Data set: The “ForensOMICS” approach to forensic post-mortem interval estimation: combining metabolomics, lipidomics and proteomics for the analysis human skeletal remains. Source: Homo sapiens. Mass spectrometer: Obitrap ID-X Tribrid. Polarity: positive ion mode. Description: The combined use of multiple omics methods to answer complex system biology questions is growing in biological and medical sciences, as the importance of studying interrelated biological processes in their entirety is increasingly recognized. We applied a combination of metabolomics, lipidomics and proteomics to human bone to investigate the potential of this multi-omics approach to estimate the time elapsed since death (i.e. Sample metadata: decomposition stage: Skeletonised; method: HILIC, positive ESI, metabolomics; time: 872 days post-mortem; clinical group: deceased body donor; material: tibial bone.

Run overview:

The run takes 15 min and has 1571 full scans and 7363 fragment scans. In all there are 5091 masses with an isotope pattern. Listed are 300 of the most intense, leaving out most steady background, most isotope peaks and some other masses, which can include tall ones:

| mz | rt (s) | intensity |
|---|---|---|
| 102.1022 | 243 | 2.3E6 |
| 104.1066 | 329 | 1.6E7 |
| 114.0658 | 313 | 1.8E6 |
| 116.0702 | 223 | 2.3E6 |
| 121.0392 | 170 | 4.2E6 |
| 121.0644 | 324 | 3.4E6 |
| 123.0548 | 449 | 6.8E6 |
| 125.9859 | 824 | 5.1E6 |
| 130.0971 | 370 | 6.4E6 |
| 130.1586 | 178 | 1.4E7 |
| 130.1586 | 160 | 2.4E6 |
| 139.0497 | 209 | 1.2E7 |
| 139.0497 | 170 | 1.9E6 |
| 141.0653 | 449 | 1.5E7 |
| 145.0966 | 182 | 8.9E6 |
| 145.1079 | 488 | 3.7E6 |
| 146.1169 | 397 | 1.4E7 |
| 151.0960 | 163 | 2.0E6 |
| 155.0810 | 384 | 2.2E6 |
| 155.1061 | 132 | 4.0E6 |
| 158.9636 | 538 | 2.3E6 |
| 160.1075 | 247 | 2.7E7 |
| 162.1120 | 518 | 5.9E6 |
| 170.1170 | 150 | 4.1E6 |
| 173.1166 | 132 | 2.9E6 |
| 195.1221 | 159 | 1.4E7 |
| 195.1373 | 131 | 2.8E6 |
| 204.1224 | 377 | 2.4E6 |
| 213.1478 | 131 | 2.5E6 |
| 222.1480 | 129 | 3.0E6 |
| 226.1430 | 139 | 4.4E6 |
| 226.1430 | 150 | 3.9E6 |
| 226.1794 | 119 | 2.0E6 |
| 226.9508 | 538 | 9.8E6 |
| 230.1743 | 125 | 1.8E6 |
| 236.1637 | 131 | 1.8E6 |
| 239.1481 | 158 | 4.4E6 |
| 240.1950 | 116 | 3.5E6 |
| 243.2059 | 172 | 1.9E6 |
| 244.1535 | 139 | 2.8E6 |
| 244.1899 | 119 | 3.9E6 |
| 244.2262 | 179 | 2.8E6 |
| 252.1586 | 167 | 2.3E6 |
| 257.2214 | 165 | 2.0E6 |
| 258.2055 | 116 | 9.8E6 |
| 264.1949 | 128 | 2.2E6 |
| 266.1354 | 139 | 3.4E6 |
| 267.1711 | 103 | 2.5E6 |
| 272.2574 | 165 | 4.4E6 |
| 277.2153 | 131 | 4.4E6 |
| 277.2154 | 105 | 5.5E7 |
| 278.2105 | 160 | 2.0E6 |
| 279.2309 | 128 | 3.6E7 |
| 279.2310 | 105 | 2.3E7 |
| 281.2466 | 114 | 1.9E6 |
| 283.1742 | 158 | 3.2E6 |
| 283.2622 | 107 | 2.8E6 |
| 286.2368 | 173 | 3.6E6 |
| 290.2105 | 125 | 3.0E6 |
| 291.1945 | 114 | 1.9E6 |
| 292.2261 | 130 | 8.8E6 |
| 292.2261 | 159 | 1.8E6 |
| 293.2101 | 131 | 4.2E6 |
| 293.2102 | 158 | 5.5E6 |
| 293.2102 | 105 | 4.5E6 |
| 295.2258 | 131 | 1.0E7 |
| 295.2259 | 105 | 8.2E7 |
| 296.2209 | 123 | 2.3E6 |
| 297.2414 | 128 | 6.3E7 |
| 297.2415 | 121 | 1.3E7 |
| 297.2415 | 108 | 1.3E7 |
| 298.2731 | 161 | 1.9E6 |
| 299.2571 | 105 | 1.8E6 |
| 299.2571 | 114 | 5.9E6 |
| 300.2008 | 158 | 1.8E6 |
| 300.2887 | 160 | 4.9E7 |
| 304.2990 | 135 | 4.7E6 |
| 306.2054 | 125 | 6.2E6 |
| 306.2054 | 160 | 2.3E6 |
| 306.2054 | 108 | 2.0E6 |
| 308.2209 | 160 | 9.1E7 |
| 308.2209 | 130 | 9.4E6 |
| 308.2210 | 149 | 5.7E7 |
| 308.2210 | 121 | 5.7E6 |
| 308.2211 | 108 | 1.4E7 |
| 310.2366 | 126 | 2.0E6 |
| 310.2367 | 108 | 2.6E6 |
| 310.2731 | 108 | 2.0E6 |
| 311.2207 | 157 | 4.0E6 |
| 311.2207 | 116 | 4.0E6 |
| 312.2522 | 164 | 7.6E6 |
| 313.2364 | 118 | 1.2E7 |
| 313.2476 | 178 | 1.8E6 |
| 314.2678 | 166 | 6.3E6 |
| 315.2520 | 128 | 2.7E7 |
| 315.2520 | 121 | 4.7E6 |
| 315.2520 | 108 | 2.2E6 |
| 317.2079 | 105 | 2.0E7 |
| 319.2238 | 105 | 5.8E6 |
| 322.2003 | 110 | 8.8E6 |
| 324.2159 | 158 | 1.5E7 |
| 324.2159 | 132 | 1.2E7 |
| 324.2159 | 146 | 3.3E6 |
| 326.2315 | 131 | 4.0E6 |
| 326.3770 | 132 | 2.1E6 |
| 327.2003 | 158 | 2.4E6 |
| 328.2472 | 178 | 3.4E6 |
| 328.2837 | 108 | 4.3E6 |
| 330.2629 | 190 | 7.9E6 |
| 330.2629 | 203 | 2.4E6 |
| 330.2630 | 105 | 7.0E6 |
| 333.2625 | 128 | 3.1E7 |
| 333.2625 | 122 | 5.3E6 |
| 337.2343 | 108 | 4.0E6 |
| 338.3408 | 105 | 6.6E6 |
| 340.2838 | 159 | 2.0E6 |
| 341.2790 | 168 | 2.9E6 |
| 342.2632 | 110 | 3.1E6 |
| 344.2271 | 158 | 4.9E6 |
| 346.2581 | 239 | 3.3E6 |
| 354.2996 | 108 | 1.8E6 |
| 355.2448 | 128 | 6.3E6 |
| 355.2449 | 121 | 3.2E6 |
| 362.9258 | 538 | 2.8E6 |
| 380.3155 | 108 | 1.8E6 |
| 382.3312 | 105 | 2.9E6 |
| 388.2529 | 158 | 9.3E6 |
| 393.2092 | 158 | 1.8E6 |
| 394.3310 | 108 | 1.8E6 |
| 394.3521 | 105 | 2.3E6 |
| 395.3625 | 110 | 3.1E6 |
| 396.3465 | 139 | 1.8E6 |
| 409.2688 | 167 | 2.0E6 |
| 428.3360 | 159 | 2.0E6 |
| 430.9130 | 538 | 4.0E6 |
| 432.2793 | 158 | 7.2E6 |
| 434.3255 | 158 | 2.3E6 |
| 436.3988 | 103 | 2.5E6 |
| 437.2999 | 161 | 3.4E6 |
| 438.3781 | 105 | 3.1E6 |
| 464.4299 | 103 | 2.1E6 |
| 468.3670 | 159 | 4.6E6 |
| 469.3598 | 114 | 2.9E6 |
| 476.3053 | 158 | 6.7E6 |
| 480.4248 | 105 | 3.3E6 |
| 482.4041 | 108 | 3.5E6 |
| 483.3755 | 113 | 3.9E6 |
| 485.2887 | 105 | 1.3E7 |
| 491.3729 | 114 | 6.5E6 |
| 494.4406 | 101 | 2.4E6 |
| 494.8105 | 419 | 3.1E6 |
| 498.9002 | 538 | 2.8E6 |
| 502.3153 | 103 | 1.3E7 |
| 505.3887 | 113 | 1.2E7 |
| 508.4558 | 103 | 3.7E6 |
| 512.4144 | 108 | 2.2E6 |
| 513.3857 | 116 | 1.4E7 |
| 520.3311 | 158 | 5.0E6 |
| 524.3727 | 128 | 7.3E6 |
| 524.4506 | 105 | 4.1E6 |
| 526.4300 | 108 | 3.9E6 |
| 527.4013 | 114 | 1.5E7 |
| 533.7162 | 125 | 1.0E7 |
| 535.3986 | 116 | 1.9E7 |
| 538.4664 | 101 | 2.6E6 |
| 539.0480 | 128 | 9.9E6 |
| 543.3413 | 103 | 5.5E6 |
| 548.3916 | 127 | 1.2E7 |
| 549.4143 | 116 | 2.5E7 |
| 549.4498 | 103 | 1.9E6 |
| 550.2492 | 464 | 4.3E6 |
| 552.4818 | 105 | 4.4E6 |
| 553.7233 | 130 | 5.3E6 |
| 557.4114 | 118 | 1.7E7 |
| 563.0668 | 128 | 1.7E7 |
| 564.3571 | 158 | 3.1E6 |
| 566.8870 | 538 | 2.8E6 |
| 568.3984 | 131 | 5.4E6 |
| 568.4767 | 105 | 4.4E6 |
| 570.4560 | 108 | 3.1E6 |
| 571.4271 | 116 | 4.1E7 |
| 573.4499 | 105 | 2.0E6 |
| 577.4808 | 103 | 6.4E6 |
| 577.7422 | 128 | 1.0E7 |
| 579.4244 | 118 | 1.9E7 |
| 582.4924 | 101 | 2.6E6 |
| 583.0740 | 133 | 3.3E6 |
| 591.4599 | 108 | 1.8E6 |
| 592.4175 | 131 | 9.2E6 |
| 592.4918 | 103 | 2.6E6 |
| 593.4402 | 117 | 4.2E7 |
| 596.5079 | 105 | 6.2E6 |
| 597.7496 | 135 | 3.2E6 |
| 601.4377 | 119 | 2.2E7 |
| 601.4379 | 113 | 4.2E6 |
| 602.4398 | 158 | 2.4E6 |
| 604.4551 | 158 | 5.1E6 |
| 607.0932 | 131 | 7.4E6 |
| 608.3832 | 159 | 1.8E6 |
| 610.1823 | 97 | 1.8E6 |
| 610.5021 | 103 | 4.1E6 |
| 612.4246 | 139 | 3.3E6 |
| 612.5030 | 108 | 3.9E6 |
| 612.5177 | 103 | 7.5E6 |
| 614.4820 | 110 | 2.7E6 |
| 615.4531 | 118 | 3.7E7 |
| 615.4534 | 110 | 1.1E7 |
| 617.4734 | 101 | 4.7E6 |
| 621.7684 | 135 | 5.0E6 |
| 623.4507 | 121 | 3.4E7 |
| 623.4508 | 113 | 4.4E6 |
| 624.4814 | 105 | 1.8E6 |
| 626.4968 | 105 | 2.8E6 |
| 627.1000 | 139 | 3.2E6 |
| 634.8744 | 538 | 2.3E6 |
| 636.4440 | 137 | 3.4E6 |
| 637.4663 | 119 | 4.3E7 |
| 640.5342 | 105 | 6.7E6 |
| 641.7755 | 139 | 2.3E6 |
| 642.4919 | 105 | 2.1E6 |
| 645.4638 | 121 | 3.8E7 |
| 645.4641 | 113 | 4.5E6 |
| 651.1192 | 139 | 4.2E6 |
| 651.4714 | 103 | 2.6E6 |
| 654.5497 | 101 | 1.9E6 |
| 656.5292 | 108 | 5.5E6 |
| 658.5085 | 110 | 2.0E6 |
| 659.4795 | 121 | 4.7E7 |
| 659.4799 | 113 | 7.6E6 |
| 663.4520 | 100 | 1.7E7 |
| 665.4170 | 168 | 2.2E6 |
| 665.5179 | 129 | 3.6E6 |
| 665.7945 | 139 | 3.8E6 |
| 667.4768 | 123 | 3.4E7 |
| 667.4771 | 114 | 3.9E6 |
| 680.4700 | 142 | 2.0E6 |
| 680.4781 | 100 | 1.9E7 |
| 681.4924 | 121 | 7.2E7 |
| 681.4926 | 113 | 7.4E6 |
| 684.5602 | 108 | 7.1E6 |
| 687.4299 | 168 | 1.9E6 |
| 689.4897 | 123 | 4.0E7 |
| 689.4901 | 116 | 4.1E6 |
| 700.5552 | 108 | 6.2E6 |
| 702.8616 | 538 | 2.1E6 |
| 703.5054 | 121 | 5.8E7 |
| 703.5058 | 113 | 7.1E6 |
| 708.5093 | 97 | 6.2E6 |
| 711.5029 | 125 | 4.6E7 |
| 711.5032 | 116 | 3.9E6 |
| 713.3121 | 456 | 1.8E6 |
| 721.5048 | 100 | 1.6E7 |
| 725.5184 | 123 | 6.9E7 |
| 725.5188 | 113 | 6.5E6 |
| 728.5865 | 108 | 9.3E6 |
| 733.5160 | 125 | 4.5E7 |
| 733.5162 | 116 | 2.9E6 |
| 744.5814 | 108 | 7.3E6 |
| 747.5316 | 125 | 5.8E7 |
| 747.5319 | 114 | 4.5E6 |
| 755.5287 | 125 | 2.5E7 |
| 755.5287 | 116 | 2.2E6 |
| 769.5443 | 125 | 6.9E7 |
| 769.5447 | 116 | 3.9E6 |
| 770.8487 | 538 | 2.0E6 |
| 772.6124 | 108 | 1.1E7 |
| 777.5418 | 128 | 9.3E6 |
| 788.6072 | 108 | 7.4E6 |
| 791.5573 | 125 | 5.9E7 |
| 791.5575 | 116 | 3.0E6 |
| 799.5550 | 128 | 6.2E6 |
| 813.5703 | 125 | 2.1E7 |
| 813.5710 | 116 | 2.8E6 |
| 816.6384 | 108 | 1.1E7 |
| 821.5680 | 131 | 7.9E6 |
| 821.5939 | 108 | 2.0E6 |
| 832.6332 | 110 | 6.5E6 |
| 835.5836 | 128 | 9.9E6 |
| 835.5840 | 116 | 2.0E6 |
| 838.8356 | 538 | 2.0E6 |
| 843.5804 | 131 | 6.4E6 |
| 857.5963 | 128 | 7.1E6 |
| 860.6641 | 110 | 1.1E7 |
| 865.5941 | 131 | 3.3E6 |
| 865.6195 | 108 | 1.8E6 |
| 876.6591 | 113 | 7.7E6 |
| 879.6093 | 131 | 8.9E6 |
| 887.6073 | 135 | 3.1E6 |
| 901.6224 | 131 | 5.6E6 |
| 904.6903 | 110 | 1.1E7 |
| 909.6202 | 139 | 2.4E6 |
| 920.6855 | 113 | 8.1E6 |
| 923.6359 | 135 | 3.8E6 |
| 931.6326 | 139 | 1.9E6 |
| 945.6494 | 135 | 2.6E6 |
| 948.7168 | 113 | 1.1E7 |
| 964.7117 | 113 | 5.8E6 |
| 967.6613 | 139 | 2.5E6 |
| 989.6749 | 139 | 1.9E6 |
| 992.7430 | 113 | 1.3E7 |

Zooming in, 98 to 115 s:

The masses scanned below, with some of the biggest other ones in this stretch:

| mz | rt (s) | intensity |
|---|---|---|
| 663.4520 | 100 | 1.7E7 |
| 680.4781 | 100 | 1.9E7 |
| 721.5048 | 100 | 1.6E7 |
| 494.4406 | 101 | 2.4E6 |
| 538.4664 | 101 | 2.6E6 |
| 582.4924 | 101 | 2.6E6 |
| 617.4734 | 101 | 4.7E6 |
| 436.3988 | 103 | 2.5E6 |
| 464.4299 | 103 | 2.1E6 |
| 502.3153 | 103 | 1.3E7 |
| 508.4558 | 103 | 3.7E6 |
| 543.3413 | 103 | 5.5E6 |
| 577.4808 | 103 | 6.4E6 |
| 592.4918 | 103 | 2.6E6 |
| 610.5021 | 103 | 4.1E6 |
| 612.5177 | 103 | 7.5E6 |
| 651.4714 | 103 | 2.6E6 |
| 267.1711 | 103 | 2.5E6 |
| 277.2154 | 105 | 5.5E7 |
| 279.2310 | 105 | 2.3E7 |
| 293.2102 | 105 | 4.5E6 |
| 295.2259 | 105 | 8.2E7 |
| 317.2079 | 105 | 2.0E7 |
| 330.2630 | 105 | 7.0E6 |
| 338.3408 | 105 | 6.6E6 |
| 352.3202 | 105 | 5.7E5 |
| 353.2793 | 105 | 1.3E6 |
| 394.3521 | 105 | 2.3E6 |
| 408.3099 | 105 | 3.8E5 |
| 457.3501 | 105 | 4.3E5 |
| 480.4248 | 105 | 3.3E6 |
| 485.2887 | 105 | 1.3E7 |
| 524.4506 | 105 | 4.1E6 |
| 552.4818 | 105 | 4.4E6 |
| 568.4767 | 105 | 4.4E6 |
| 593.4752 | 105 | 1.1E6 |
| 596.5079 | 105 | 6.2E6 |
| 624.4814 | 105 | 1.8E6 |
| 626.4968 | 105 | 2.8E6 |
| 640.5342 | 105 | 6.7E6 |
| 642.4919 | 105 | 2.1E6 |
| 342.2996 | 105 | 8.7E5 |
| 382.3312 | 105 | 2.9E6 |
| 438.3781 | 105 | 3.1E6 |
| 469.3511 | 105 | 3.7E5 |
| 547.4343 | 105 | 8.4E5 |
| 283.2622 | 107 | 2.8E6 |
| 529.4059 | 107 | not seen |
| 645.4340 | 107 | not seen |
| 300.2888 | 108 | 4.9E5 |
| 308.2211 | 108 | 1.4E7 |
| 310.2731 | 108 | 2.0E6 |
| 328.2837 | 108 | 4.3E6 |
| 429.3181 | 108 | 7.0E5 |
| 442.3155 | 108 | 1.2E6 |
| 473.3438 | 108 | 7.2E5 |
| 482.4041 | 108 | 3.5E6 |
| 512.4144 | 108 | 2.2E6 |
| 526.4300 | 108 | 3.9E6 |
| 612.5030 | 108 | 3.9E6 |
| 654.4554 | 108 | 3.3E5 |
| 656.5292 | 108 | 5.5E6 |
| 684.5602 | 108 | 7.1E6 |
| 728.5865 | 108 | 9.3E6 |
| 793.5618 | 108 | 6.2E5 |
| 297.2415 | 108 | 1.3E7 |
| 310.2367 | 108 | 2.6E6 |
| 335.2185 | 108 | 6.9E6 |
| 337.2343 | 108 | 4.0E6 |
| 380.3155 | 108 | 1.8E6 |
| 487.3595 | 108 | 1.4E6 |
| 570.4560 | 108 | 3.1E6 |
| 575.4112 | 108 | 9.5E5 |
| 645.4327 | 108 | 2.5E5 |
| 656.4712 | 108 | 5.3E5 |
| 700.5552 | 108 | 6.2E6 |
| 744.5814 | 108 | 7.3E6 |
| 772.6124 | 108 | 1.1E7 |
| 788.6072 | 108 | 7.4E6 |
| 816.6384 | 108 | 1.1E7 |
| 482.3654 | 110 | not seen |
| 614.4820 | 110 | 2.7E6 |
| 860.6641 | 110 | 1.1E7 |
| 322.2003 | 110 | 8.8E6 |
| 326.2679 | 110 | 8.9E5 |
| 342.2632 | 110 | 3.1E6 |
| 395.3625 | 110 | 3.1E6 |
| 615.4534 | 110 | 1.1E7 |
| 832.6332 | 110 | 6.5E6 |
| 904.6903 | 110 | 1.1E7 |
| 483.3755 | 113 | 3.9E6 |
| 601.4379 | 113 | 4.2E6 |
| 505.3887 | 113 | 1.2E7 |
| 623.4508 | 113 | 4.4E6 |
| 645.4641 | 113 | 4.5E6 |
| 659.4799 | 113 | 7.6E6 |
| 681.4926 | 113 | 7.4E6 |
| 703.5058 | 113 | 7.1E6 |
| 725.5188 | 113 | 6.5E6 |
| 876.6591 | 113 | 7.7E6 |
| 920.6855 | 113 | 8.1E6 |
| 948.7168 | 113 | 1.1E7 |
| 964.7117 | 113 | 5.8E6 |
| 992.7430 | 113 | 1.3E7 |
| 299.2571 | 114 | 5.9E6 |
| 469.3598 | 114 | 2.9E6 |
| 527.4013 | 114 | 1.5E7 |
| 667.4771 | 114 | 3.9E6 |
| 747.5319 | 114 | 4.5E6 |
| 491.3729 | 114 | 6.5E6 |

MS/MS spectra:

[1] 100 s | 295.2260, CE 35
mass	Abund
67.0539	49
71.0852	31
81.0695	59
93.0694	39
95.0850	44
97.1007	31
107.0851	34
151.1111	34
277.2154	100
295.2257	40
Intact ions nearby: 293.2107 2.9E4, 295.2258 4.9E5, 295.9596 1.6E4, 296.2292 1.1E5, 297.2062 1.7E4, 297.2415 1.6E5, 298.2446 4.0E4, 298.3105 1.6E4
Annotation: Ion formula C18H31O3+; adduct and structure open.
Peak assignments: 67.0539: C5H7+; 71.0852: C5H11+; 81.0695: C6H9+; 93.0694: C7H9+; 95.0850: C7H11+; 97.1007: C7H13+; 107.0851: C8H11+; 151.1111: C10H15O+; 277.2154: C18H29O2+ loss of H2O; 295.2257: C18H31O3+ (precursor)

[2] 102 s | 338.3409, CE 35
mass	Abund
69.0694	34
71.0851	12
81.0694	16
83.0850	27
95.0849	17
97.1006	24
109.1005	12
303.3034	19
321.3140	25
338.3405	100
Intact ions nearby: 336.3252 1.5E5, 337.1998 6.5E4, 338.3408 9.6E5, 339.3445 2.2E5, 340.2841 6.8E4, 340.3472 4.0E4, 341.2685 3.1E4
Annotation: FA 22:1 amide, C22H43NO, [M+H]+ (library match). (fatty acid amide).
Peak assignments: 69.0694: C5H9+; 71.0851: C5H11+; 81.0694: C6H9+; 83.0850: C6H11+; 95.0849: C7H11+; 97.1006: C7H13+; 109.1005: C8H13+; 303.3034: C22H39+ loss of H2O + NH3; 321.3140: C22H41O+ loss of NH3; 338.3405: C22H44NO+ (precursor)

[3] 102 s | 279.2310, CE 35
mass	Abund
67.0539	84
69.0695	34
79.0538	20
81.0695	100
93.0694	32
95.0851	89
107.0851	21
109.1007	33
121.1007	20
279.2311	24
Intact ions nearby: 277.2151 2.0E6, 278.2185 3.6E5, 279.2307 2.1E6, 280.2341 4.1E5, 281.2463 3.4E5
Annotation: Ion formula C18H31O2+; adduct and structure open. Class: Fatty Acyls.
Peak assignments: 67.0539: C5H7+; 69.0695: C5H9+; 79.0538: C6H7+; 81.0695: C6H9+; 93.0694: C7H9+; 95.0851: C7H11+; 107.0851: C8H11+; 109.1007: C8H13+; 121.1007: C9H13+; 279.2311: C18H31O2+ (precursor)

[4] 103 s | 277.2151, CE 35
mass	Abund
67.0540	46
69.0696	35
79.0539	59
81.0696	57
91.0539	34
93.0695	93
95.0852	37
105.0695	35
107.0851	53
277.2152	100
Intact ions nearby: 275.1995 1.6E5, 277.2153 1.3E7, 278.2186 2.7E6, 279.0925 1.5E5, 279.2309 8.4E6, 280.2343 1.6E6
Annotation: Elutes with scan 1, and the two masses fit one molecule, C18H30O3, as [M+H]+ there and [M+H-H2O]+ here. That would make the ion C18H29O2+.
Peak assignments: 67.0540: C5H7+; 69.0696: C5H9+; 79.0539: C6H7+; 81.0696: C6H9+; 91.0539: C7H7+; 93.0695: C7H9+; 95.0852: C7H11+; 105.0695: C8H9+; 107.0851: C8H11+; 277.2152: C18H29O2+ (precursor)

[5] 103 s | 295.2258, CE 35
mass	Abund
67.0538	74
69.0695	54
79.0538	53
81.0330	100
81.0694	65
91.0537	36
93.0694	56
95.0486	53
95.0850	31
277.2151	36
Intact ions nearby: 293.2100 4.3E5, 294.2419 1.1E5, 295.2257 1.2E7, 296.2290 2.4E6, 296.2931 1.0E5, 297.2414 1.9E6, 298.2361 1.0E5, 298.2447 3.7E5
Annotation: Ion formula C18H31O3+; adduct and structure open.
Peak assignments: 67.0538: C5H7+; 69.0695: C5H9+; 79.0538: C6H7+; 81.0330: C5H5O+; 81.0694: C6H9+; 91.0537: C7H7+; 93.0694: C7H9+; 95.0486: C6H7O+; 95.0850: C7H11+; 277.2151: C18H29O2+ loss of H2O

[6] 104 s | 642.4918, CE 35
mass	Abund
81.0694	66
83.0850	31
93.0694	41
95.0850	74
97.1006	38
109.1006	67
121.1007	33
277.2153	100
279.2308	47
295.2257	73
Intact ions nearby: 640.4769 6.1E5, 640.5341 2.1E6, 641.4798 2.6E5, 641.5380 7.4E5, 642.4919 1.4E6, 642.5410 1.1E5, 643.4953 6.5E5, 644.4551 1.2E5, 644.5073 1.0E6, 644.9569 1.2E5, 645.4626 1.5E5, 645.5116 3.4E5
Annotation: Ion formula probably C36H68NO8+.
Peak assignments: 81.0694: C6H9+; 83.0850: C6H11+; 93.0694: C7H9+; 95.0850: C7H11+; 97.1006: C7H13+; 109.1006: C8H13+; 121.1007: C9H13+; 277.2153: C18H29O2+; 279.2308: C18H31O2+; 295.2257: C18H31O3+

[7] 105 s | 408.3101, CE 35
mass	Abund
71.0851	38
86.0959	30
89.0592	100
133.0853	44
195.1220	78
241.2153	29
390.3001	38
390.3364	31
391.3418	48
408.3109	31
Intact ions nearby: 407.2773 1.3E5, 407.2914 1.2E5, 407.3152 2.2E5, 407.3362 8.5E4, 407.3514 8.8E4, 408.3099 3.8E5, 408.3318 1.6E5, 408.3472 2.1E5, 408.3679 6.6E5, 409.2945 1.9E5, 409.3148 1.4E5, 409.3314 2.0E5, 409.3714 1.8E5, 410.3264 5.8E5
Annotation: No confident formula. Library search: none. The spectrum may be mixed.

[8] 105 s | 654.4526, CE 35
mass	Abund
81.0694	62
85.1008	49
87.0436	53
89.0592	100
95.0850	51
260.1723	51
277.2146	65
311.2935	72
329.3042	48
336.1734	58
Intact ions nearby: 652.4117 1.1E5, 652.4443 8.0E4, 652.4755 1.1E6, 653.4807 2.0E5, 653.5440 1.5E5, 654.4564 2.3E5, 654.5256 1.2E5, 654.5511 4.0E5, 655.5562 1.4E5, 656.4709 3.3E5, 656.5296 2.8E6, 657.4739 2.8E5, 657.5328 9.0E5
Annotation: No confident formula. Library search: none. The spectrum may be mixed.

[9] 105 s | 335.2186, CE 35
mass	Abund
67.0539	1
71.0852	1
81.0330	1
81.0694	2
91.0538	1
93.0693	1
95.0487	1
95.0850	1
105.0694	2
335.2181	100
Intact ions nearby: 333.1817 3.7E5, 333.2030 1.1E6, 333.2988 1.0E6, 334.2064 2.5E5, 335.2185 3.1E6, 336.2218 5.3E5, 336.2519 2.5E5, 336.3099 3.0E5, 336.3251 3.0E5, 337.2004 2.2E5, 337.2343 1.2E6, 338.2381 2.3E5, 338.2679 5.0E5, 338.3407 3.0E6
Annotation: Ion formula C18H32NaO4+; adduct and structure open. Another ion of the same compound would help confirm this.
Peak assignments: 67.0539: C5H7+; 71.0852: C5H11+; 81.0330: C5H5O+; 81.0694: C6H9+; 91.0538: C7H7+; 93.0693: C7H9+; 95.0487: C6H7O+; 95.0850: C7H11+; 105.0694: C8H9+; 335.2181: C18H32NaO4+ (precursor)

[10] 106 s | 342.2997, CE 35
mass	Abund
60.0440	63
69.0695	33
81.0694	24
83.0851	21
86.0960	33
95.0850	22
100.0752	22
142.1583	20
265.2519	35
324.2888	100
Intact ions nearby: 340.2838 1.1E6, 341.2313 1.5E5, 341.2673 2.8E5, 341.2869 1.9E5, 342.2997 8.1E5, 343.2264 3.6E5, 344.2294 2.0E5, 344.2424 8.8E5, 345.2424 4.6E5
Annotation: C20H40NO3+; most likely C20H39NO3 as [M+H]+. No structure assigned.
Peak assignments: 60.0440: C2H6NO+; 69.0695: C5H9+; 81.0694: C6H9+; 83.0851: C6H11+; 86.0960: C5H12N+; 95.0850: C7H11+; 100.0752: C5H10NO+; 142.1583: C9H20N+; 265.2519: C18H33O+ loss of C2H7NO2; 324.2888: C20H38NO2+ loss of H2O

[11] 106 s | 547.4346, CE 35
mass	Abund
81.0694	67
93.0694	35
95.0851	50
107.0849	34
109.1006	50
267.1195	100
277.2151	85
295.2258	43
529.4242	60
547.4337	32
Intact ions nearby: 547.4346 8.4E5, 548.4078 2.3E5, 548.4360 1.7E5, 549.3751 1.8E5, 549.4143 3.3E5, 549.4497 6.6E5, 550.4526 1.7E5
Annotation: Mass differences fit H2O to 529.4242. No confident formula. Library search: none.

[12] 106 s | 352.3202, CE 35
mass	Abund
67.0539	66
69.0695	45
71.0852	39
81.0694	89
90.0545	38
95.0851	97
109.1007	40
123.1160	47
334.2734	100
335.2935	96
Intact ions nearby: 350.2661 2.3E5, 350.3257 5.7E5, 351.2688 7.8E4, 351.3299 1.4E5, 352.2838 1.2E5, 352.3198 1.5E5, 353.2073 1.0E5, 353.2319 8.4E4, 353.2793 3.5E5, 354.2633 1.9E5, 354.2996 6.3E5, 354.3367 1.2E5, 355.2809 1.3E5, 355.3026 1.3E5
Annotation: Ion formula C22H42NO2+; adduct and structure open. This scan alone may not settle the call.
Peak assignments: 67.0539: C5H7+; 69.0695: C5H9+; 71.0852: C5H11+; 81.0694: C6H9+; 95.0851: C7H11+; 109.1007: C8H13+; 123.1160: C9H15+; 335.2935: C22H39O2+ loss of NH3

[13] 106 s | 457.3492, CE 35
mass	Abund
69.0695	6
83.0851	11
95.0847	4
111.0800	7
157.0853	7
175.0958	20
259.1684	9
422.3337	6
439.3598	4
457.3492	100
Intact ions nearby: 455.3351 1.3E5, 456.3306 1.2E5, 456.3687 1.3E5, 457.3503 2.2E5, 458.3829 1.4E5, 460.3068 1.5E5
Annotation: No confident formula. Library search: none.

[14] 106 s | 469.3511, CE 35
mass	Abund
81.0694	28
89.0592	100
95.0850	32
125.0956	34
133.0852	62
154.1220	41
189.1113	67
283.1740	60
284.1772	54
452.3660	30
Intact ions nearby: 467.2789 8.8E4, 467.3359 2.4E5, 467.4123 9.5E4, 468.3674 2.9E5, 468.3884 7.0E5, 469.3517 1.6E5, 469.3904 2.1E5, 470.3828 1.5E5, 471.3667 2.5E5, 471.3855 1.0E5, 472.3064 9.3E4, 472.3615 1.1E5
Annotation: Ion formula probably C27H49O6+. This spectrum alone may not be enough to confirm it. The spectrum may be mixed.
Peak assignments: 81.0694: C6H9+; 95.0850: C7H11+; 125.0956: C8H13O+; 189.1113: C9H17O4+

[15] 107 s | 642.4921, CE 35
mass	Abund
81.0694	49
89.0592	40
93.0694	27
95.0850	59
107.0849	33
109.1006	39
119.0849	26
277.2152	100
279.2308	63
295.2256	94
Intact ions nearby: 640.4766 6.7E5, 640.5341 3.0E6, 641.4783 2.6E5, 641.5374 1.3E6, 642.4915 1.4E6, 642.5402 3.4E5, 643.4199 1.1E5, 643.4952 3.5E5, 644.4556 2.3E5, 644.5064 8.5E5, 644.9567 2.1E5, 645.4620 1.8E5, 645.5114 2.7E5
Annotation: Ion formula probably C36H68NO8+.
Peak assignments: 81.0694: C6H9+; 93.0694: C7H9+; 95.0850: C7H11+; 107.0849: C8H11+; 109.1006: C8H13+; 119.0849: C9H11+; 277.2152: C18H29O2+; 279.2308: C18H31O2+; 295.2256: C18H31O3+

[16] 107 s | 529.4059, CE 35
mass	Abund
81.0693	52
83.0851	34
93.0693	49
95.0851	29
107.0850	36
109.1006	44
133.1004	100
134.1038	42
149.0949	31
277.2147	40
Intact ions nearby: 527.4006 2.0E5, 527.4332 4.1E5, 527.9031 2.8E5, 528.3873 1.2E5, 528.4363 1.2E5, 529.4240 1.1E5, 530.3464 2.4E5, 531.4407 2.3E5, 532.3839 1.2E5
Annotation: Candidate ion formulas, none certain: C34H57O2S+, score 0.23. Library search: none.

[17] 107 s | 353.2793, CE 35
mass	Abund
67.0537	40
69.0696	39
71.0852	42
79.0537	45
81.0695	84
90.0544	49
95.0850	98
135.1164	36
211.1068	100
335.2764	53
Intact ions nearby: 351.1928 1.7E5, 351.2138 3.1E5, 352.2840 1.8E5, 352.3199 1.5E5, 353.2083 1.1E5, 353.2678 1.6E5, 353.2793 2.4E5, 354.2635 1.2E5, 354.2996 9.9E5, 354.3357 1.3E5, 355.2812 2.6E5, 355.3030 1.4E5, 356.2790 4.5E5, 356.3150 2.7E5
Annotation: Candidate ion formulas, none certain: C20H37N2O3+, score 0.11. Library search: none. The spectrum may be mixed.

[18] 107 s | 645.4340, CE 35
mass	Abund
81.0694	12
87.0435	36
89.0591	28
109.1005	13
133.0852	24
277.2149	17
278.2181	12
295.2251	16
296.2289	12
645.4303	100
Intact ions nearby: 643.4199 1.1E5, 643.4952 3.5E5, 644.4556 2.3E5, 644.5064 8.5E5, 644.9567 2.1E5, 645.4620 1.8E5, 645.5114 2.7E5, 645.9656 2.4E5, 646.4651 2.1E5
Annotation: Formula C38H60O8 ([M+H]+), rings plus double bonds: 9. No structure assigned.
Peak assignments: 81.0694: C6H9+; 87.0435: C4H7O2+; 109.1005: C8H13+; 277.2149: C18H29O2+; 295.2251: C18H31O3+; 645.4303: C38H61O8+ (precursor)

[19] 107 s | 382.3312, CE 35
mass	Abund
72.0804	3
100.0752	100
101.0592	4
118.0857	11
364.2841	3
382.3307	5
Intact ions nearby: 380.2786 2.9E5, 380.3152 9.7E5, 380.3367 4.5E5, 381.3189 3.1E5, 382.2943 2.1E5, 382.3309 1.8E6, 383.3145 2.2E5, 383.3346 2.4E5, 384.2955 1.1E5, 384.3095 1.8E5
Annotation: A weak lead: FA 18:1 amide of valine, C23H43NO3, [M+H]+.
Peak assignments: 100.0752: C5H10NO+; 101.0592: C5H9O2+; 118.0857: C5H12NO2+; 382.3307: C23H44NO3+ (precursor)

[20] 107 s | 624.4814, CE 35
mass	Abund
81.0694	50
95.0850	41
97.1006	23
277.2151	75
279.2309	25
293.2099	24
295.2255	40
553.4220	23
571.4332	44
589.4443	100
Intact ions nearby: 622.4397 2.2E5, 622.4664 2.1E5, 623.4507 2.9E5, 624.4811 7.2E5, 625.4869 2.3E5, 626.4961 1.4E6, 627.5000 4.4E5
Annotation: C36H66NO7+; most likely C36H62O7 as [M+NH4]+. No structure assigned.
Peak assignments: 81.0694: C6H9+; 95.0850: C7H11+; 97.1006: C7H13+; 277.2151: C18H29O2+; 279.2309: C18H31O2+; 293.2099: C18H29O3+; 295.2255: C18H31O3+; 553.4220: C36H57O4+; 571.4332: C36H59O5+ loss of 2 H2O + NH3; 589.4443: C36H61O6+ loss of H2O + NH3

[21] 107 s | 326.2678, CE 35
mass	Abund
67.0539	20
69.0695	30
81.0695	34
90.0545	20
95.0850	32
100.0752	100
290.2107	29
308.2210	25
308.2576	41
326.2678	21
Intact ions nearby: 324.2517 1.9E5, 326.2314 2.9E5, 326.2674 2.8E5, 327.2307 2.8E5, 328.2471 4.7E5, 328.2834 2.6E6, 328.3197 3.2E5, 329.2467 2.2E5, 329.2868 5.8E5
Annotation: Ion formula C19H36NO3+; adduct and structure open.
Peak assignments: 67.0539: C5H7+; 69.0695: C5H9+; 81.0695: C6H9+; 90.0545: C3H8NO2+; 95.0850: C7H11+; 100.0752: C5H10NO+; 308.2576: C19H34NO2+ loss of H2O; 326.2678: C19H36NO3+ (precursor)

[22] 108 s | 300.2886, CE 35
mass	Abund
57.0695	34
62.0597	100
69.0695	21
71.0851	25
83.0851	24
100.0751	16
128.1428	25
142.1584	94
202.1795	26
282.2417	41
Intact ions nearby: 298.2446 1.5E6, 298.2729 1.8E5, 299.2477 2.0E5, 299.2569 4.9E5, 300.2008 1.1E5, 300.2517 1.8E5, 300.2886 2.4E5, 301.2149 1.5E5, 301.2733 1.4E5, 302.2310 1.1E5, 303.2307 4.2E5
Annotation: C18H38NO2+; most likely C18H37NO2 as [M+H]+. No structure assigned.
Chance of each structure for C18H37NO2 [M+H]+: Palmitoylethanolamide, CCCCCCCCCCCCCCCC(=O)NCCO, p=0.14; other, p=0.86
Peak assignments: 57.0695: C4H9+; 62.0597: C2H8NO+; 69.0695: C5H9+; 71.0851: C5H11+; 83.0851: C6H11+; 100.0751: C5H10NO+; 128.1428: C8H18N+; 142.1584: C9H20N+; 202.1795: C11H24NO2+ loss of C7H14

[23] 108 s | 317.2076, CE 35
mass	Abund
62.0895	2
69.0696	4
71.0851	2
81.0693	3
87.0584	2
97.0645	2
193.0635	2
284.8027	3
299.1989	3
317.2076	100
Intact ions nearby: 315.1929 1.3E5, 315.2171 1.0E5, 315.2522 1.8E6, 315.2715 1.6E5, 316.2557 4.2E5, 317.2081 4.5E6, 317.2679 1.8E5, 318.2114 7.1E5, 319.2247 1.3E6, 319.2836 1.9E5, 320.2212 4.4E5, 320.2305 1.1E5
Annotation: Comes out with scan 1, and together they fit one molecule, C18H30O3, as [M+H]+ there and [M+Na]+ here. The ion is then C18H30NaO3+.

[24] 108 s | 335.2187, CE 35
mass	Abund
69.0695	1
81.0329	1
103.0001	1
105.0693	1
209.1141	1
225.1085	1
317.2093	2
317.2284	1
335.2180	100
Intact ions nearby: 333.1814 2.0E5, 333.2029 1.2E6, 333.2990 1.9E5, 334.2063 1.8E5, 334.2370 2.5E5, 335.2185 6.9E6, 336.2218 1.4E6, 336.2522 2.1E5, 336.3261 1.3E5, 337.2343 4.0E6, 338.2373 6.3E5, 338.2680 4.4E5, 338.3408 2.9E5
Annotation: C18H32NaO4+; most likely C18H32O4 as [M+Na]+. No structure assigned. Another ion of the same compound would help confirm this.
Peak assignments: 69.0695: C5H9+; 81.0329: C5H5O+; 105.0693: C8H9+; 209.1141: C10H18NaO3+; 225.1085: C10H18NaO4+; 335.2180: C18H32NaO4+ (precursor)

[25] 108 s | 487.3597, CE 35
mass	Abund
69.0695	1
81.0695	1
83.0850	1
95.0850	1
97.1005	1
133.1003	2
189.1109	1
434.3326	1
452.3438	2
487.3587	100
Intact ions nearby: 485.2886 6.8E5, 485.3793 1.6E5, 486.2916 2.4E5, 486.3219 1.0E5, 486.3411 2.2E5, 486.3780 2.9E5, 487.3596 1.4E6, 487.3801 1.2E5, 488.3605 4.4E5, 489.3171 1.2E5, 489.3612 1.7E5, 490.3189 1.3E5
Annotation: Ion formula probably C27H51O7+. May be an in-source fragment.
Peak assignments: 69.0695: C5H9+; 81.0695: C6H9+; 83.0850: C6H11+; 95.0850: C7H11+; 97.1005: C7H13+; 133.1003: C10H13+; 189.1109: C9H17O4+; 487.3587: C27H51O7+ (precursor)

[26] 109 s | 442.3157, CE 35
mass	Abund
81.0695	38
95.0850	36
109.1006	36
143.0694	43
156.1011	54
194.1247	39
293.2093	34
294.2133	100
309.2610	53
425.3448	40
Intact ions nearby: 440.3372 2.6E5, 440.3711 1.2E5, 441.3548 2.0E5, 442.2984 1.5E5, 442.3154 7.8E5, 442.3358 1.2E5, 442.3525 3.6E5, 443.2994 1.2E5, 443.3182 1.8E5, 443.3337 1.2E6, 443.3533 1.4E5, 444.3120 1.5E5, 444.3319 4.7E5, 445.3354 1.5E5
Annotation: No confident formula. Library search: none.

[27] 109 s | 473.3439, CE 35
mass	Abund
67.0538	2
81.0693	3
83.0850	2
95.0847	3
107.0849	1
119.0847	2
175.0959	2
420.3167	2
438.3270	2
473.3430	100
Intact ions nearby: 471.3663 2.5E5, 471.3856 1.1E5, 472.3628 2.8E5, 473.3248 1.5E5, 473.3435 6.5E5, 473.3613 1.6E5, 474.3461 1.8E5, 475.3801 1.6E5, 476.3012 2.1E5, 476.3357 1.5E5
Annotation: Ion formula probably C24H50NaO7+. Another ion of the same compound would help confirm this.
Peak assignments: 67.0538: C5H7+; 81.0693: C6H9+; 83.0850: C6H11+; 95.0847: C7H11+; 107.0849: C8H11+; 119.0847: C9H11+; 175.0959: C8H15O4+; 473.3430: C24H50NaO7+ (precursor)

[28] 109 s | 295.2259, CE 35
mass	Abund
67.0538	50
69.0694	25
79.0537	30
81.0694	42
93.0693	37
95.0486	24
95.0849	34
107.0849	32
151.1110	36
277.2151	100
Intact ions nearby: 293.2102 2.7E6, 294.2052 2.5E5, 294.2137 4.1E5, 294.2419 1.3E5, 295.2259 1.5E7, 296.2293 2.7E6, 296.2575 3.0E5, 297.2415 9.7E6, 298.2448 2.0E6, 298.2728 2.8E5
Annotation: Ion formula C18H31O3+; adduct and structure open.
Peak assignments: 67.0538: C5H7+; 69.0694: C5H9+; 79.0537: C6H7+; 81.0694: C6H9+; 93.0693: C7H9+; 95.0486: C6H7O+; 95.0849: C7H11+; 107.0849: C8H11+; 151.1110: C10H15O+; 277.2151: C18H29O2+ loss of H2O

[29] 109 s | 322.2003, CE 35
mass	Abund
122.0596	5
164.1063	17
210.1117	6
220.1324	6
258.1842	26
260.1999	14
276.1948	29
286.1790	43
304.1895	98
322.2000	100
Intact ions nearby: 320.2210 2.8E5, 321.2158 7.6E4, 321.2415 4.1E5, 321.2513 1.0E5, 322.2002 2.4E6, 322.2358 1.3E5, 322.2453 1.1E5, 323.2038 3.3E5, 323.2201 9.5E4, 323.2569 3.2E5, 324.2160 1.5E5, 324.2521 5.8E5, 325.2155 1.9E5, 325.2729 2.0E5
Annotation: C18H28NO4+; most likely C18H27NO4 as [M+H]+. No structure assigned.
Peak assignments: 122.0596: C7H8NO+; 164.1063: C10H14NO+; 210.1117: C11H16NO3+; 220.1324: C13H18NO2+; 258.1842: C17H24NO+ loss of CH2O2 + H2O; 260.1999: C17H26NO+ loss of CH2O3; 276.1948: C17H26NO2+ loss of CH2O2; 286.1790: C18H24NO2+ loss of 2 H2O; 304.1895: C18H26NO3+ loss of H2O; 322.2000: C18H28NO4+ (precursor)

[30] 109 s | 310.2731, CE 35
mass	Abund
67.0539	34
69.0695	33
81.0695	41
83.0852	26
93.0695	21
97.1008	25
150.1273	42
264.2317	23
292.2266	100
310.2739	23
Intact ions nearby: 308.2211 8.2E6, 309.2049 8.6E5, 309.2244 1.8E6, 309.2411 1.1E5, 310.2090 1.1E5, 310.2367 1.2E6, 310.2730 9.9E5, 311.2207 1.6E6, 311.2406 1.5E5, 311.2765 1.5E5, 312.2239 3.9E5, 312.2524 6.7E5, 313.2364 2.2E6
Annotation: Ion formula probably C19H36NO2+. The spectrum may be mixed.
Peak assignments: 67.0539: C5H7+; 69.0695: C5H9+; 81.0695: C6H9+; 83.0852: C6H11+; 93.0695: C7H9+; 97.1008: C7H13+; 150.1273: C10H16N+; 264.2317: C17H30NO+ loss of C2H6O; 310.2739: C19H36NO2+ (precursor)

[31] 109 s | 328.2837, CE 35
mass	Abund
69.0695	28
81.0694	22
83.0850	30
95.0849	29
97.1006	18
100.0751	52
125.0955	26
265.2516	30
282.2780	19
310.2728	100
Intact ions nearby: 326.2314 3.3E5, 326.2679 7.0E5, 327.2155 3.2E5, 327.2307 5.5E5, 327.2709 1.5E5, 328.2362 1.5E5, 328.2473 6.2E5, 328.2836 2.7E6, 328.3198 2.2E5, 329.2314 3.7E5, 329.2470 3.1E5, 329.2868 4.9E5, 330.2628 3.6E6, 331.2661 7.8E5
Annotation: Ion formula C19H38NO3+; adduct and structure open.
Peak assignments: 69.0695: C5H9+; 81.0694: C6H9+; 83.0850: C6H11+; 95.0849: C7H11+; 97.1006: C7H13+; 100.0751: C5H10NO+; 125.0955: C8H13O+; 265.2516: C18H33O+ loss of CH5NO2; 282.2780: C18H36NO+ loss of CH2O2; 310.2728: C19H36NO2+ loss of H2O

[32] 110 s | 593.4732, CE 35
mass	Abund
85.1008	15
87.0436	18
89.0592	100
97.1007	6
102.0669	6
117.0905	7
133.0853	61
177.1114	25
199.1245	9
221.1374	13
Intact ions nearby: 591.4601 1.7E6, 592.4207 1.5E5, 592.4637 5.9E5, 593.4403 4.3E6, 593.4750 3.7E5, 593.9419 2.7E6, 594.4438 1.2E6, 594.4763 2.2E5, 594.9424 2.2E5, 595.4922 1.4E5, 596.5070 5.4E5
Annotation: C36H65O6+; most likely C36H64O6 as [M+H]+. No structure assigned. This scan alone may not settle the call. The spectrum may be mixed.
Peak assignments: 85.1008: C6H13+; 87.0436: C4H7O2+; 97.1007: C7H13+; 117.0905: C6H13O2+

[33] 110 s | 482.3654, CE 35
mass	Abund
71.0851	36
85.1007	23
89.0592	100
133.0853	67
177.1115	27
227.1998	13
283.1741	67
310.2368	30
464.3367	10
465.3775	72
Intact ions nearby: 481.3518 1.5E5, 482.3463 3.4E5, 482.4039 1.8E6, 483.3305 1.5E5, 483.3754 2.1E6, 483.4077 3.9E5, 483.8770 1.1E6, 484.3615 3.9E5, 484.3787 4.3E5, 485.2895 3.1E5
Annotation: Ion formula probably C24H52NO8+.
Peak assignments: 71.0851: C5H11+; 85.1007: C6H13+; 89.0592: C4H9O2+; 133.0853: C6H13O3+; 177.1115: C8H17O4+; 227.1998: C14H27O2+; 283.1741: C12H27O7+

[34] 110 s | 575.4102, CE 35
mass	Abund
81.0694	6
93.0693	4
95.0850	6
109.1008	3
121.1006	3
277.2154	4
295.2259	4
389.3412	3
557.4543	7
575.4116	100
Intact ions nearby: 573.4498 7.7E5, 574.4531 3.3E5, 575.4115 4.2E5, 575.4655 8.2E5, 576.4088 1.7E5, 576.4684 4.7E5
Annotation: No confident formula. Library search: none. The spectrum may be mixed.

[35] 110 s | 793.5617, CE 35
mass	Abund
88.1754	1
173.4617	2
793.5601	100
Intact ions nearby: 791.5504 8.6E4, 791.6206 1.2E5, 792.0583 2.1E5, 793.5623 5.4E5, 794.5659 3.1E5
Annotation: Ion formula probably C40H82NaO13+. Another ion of the same compound would help confirm this.

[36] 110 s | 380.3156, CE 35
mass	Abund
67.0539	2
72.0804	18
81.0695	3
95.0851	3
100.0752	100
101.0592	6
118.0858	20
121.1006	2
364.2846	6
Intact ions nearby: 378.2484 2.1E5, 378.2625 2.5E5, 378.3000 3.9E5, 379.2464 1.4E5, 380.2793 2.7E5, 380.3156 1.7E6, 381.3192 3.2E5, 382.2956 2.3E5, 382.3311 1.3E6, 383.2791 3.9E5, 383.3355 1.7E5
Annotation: A weak lead: FA 18:2 amide of valine, C23H41NO3, [M+H]+.
Peak assignments: 72.0804: C4H10N+; 100.0752: C5H10NO+; 101.0592: C5H9O2+; 118.0858: C5H12NO2+

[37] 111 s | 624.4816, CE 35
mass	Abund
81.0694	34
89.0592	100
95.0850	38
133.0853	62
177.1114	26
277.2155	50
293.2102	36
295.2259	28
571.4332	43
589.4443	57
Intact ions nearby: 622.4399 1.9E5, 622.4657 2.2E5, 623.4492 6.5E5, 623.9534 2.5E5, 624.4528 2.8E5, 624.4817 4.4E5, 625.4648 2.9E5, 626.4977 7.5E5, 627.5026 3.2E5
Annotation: C36H66NO7+; most likely C36H62O7 as [M+NH4]+. No structure assigned.
Peak assignments: 81.0694: C6H9+; 95.0850: C7H11+; 277.2155: C18H29O2+; 293.2102: C18H29O3+; 295.2259: C18H31O3+; 571.4332: C36H59O5+ loss of 2 H2O + NH3; 589.4443: C36H61O6+ loss of H2O + NH3

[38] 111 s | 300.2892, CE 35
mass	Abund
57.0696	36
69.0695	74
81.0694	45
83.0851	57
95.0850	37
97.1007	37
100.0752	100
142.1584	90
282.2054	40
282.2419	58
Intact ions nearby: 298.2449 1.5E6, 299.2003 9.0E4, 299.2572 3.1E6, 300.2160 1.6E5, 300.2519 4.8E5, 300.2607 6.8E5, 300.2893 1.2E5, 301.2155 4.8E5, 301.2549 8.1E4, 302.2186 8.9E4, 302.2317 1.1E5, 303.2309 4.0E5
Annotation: C18H38NO2+; most likely C18H37NO2 as [M+H]+. No structure assigned. The spectrum may be mixed.
Peak assignments: 57.0696: C4H9+; 69.0695: C5H9+; 81.0694: C6H9+; 83.0851: C6H11+; 95.0850: C7H11+; 97.1007: C7H13+; 100.0752: C5H10NO+; 142.1584: C9H20N+

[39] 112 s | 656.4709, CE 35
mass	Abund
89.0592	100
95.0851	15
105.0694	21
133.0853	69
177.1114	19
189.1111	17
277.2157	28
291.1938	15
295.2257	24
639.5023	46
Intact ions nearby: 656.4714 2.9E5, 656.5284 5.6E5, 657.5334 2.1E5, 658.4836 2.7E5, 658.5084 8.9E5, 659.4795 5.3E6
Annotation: No confident formula. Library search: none. The spectrum may be mixed.

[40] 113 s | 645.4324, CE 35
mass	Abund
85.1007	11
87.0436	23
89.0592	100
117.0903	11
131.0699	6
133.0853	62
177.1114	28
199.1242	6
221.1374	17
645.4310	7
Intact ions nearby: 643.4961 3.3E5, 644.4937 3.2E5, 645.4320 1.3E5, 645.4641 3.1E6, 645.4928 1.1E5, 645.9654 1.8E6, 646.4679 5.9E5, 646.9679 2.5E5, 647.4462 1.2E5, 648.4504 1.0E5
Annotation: Candidate ion formulas, none certain: C36H62NaO8+, score 0.21. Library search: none. The spectrum may be mixed.

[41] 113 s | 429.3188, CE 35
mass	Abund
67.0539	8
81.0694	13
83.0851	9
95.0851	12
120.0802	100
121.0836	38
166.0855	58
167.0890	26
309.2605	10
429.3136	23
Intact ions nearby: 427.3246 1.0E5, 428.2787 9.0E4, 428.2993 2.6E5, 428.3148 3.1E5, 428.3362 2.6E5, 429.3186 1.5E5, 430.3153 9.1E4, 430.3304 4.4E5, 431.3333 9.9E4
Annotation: No confident formula. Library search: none.

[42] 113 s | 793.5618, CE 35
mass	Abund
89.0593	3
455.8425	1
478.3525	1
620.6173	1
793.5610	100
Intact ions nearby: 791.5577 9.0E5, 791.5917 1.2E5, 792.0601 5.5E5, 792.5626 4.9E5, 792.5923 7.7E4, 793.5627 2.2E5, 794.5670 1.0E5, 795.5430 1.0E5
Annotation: Ion formula C40H82NaO13+; adduct and structure open. Another ion of the same compound would help confirm this.

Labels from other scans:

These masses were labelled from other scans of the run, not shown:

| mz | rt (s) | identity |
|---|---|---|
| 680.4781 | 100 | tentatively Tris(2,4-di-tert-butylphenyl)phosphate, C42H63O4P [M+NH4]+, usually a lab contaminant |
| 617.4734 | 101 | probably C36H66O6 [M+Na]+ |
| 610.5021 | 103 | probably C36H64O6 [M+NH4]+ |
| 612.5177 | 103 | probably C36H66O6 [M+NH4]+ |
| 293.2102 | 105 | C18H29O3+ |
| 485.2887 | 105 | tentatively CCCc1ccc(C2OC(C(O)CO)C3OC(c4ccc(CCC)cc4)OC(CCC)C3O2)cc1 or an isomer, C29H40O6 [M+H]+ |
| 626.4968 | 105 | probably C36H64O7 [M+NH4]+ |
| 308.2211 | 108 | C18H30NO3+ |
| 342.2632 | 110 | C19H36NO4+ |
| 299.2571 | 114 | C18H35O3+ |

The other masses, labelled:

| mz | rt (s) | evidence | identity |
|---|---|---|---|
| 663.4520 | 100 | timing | probably [M+H]+ of the molecule that gives 680.4781 (tentatively Tris(2,4-di-tert-butylphenyl)phosphate), usually a lab contaminant |
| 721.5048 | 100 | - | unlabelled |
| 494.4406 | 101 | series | probably an ethoxylated polymer, one of a series 44.026 Da apart in neutral mass |
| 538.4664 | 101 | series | probably an ethoxylated polymer, one of a series 44.026 Da apart in neutral mass |
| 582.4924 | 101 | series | probably an ethoxylated polymer, one of a series 44.026 Da apart in neutral mass |
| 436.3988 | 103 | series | probably an ethoxylated polymer, one of a series 44.026 Da apart in neutral mass |
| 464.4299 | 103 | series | probably an ethoxylated polymer, one of a series 44.026 Da apart in neutral mass |
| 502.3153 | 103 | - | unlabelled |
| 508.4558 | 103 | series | probably an ethoxylated polymer, one of a series 44.026 Da apart in neutral mass |
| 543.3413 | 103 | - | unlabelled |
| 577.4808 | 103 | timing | probably [M+H-H2O]+ of the molecule that gives 612.5177 (C36H66O6) |
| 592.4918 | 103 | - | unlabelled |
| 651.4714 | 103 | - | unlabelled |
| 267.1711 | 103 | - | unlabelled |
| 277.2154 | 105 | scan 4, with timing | probably [M+H-H2O]+ of the molecule that gives 295.2259 (C18H30O3) |
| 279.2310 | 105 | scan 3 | C18H31O2+ |
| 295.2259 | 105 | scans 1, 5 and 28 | C18H31O3+, which with 317.2079 and 277.2154 fits [M+H]+ of C18H30O3 |
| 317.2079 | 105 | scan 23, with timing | probably [M+Na]+ of the molecule that gives 295.2259 (C18H30O3) |
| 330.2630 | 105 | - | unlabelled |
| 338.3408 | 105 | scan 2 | putatively FA 22:1 amide, C22H43NO [M+H]+, usually a lab contaminant |
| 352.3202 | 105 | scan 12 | probably C22H42NO2+ |
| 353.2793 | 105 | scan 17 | unlabelled |
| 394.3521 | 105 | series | probably an ethoxylated polymer, one of a series 44.026 Da apart in neutral mass |
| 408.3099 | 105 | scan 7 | unlabelled |
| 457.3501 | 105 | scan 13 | unlabelled |
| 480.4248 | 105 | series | probably an ethoxylated polymer, one of a series 44.026 Da apart in neutral mass |
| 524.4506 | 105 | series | probably an ethoxylated polymer, one of a series 44.026 Da apart in neutral mass |
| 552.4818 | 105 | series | probably an ethoxylated polymer, one of a series 44.026 Da apart in neutral mass |
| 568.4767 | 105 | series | probably an ethoxylated polymer, one of a series 44.026 Da apart in neutral mass |
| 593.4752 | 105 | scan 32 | probably C36H64O6 [M+H]+ (the spectrum may be mixed) |
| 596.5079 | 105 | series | probably an ethoxylated polymer, one of a series 44.026 Da apart in neutral mass |
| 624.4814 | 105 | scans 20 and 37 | probably C36H62O7 [M+NH4]+ |
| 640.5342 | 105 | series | probably an ethoxylated polymer, one of a series 44.026 Da apart in neutral mass |
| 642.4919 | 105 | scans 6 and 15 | tentatively C36H68NO8+ |
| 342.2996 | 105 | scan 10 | probably C20H39NO3 [M+H]+ |
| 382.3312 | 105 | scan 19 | tentatively FA 18:1 amide of valine, C23H43NO3 [M+H]+ |
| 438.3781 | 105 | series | probably an ethoxylated polymer, one of a series 44.026 Da apart in neutral mass |
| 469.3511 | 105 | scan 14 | tentatively C27H49O6+ (the spectrum may be mixed) |
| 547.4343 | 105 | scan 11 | unlabelled |
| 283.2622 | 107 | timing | probably [M+H-NH3]+ of the molecule that gives 300.2888 (C18H37NO2) |
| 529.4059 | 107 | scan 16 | unlabelled |
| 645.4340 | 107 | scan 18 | probably C38H60O8 [M+H]+ (not in the survey scan, so doubtful) |
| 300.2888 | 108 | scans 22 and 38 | probably C18H37NO2 [M+H]+ |
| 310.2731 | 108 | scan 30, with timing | C19H36NO2+, probably an in-source fragment of the molecule that gives 328.2837 (C19H38NO3+) |
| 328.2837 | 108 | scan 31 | C19H38NO3+ |
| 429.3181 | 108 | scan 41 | unlabelled |
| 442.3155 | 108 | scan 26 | unlabelled |
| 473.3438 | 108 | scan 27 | tentatively C24H50NaO7+ |
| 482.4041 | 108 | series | probably an ethoxylated polymer, one of a series 44.026 Da apart in neutral mass |
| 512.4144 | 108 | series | probably an ethoxylated polymer, one of a series 44.026 Da apart in neutral mass |
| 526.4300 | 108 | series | probably an ethoxylated polymer, one of a series 44.026 Da apart in neutral mass |
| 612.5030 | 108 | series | probably an ethoxylated polymer, one of a series 44.026 Da apart in neutral mass |
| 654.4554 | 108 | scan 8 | unlabelled |
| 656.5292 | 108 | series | probably an ethoxylated polymer, one of a series 44.026 Da apart in neutral mass |
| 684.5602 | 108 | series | probably an ethoxylated polymer, one of a series 44.026 Da apart in neutral mass |
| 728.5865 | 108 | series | probably an ethoxylated polymer, one of a series 44.026 Da apart in neutral mass |
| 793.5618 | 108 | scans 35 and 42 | tentatively C40H82NaO13+, in a PEG-type series, so probably a contaminant |
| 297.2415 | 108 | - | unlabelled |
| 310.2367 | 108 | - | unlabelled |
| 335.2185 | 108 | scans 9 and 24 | probably C18H32O4 [M+Na]+ |
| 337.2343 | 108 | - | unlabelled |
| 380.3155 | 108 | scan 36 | tentatively FA 18:2 amide of valine, C23H41NO3 [M+H]+ |
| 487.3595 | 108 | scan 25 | tentatively C27H51O7+, in a PEG-type series, so probably a contaminant |
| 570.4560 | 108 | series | probably an ethoxylated polymer, one of a series 44.026 Da apart in neutral mass |
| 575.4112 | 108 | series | probably an ethoxylated polymer, one of a series 44.026 Da apart in neutral mass |
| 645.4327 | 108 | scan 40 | unlabelled |
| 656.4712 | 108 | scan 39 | unlabelled |
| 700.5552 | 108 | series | probably an ethoxylated polymer, one of a series 44.026 Da apart in neutral mass |
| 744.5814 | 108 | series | probably an ethoxylated polymer, one of a series 44.026 Da apart in neutral mass |
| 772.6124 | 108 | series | probably an ethoxylated polymer, one of a series 44.026 Da apart in neutral mass |
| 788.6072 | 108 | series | probably an ethoxylated polymer, one of a series 44.026 Da apart in neutral mass |
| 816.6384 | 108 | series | probably an ethoxylated polymer, one of a series 44.026 Da apart in neutral mass |
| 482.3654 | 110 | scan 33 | tentatively C24H52NO8+ (not in the survey scan, so doubtful) |
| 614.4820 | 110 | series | probably an ethoxylated polymer, one of a series 44.026 Da apart in neutral mass |
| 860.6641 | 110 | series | probably an ethoxylated polymer, one of a series 44.026 Da apart in neutral mass |
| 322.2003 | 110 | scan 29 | probably C18H27NO4 [M+H]+ |
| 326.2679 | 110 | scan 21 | C19H36NO3+ |
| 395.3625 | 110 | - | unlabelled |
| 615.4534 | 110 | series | probably an ethoxylated polymer, one of a series 44.026 Da apart in neutral mass |
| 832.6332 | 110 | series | probably an ethoxylated polymer, one of a series 44.026 Da apart in neutral mass |
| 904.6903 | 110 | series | probably an ethoxylated polymer, one of a series 44.026 Da apart in neutral mass |
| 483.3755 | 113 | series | probably an ethoxylated polymer, one of a series 44.026 Da apart in neutral mass |
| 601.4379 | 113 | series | probably an ethoxylated polymer, one of a series 44.026 Da apart in neutral mass |
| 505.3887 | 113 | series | probably an ethoxylated polymer, one of a series 44.026 Da apart in neutral mass |
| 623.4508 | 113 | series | probably an ethoxylated polymer, one of a series 44.026 Da apart in neutral mass |
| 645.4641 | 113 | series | probably an ethoxylated polymer, one of a series 44.026 Da apart in neutral mass |
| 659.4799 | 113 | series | probably an ethoxylated polymer, one of a series 44.026 Da apart in neutral mass |
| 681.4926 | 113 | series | probably an ethoxylated polymer, one of a series 44.026 Da apart in neutral mass |
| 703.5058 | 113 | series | probably an ethoxylated polymer, one of a series 44.026 Da apart in neutral mass |
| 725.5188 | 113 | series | probably an ethoxylated polymer, one of a series 44.026 Da apart in neutral mass |
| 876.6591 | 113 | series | probably an ethoxylated polymer, one of a series 44.026 Da apart in neutral mass |
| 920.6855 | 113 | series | probably an ethoxylated polymer, one of a series 44.026 Da apart in neutral mass |
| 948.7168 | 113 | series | probably an ethoxylated polymer, one of a series 44.026 Da apart in neutral mass |
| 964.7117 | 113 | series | probably an ethoxylated polymer, one of a series 44.026 Da apart in neutral mass |
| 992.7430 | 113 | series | probably an ethoxylated polymer, one of a series 44.026 Da apart in neutral mass |
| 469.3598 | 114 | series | probably an ethoxylated polymer, one of a series 44.026 Da apart in neutral mass |
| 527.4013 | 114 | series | probably an ethoxylated polymer, one of a series 44.026 Da apart in neutral mass |
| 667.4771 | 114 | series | probably an ethoxylated polymer, one of a series 44.026 Da apart in neutral mass |
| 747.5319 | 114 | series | probably an ethoxylated polymer, one of a series 44.026 Da apart in neutral mass |
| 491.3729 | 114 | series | probably an ethoxylated polymer, one of a series 44.026 Da apart in neutral mass |

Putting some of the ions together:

- At 100 s, 2 masses probably come from one molecule, tentatively Tris(2,4-di-tert-butylphenyl)phosphate (C42H63O4P), usually a lab contaminant: 680.4781 [M+NH4]+ and 663.4520 [M+H]+.
- At 103 s, 2 masses probably come from one molecule, C36H66O6: 612.5177 [M+NH4]+ and 577.4808 [M+H-H2O]+.
- At 105 s, 3 masses probably come from one molecule, C18H30O3: 295.2259 [M+H]+, 317.2079 [M+Na]+ and 277.2154 [M+H-H2O]+.
- At 108 s, 2 masses probably come from one molecule, C18H37NO2: 300.2888 [M+H]+ and 283.2622 [M+H-NH3]+.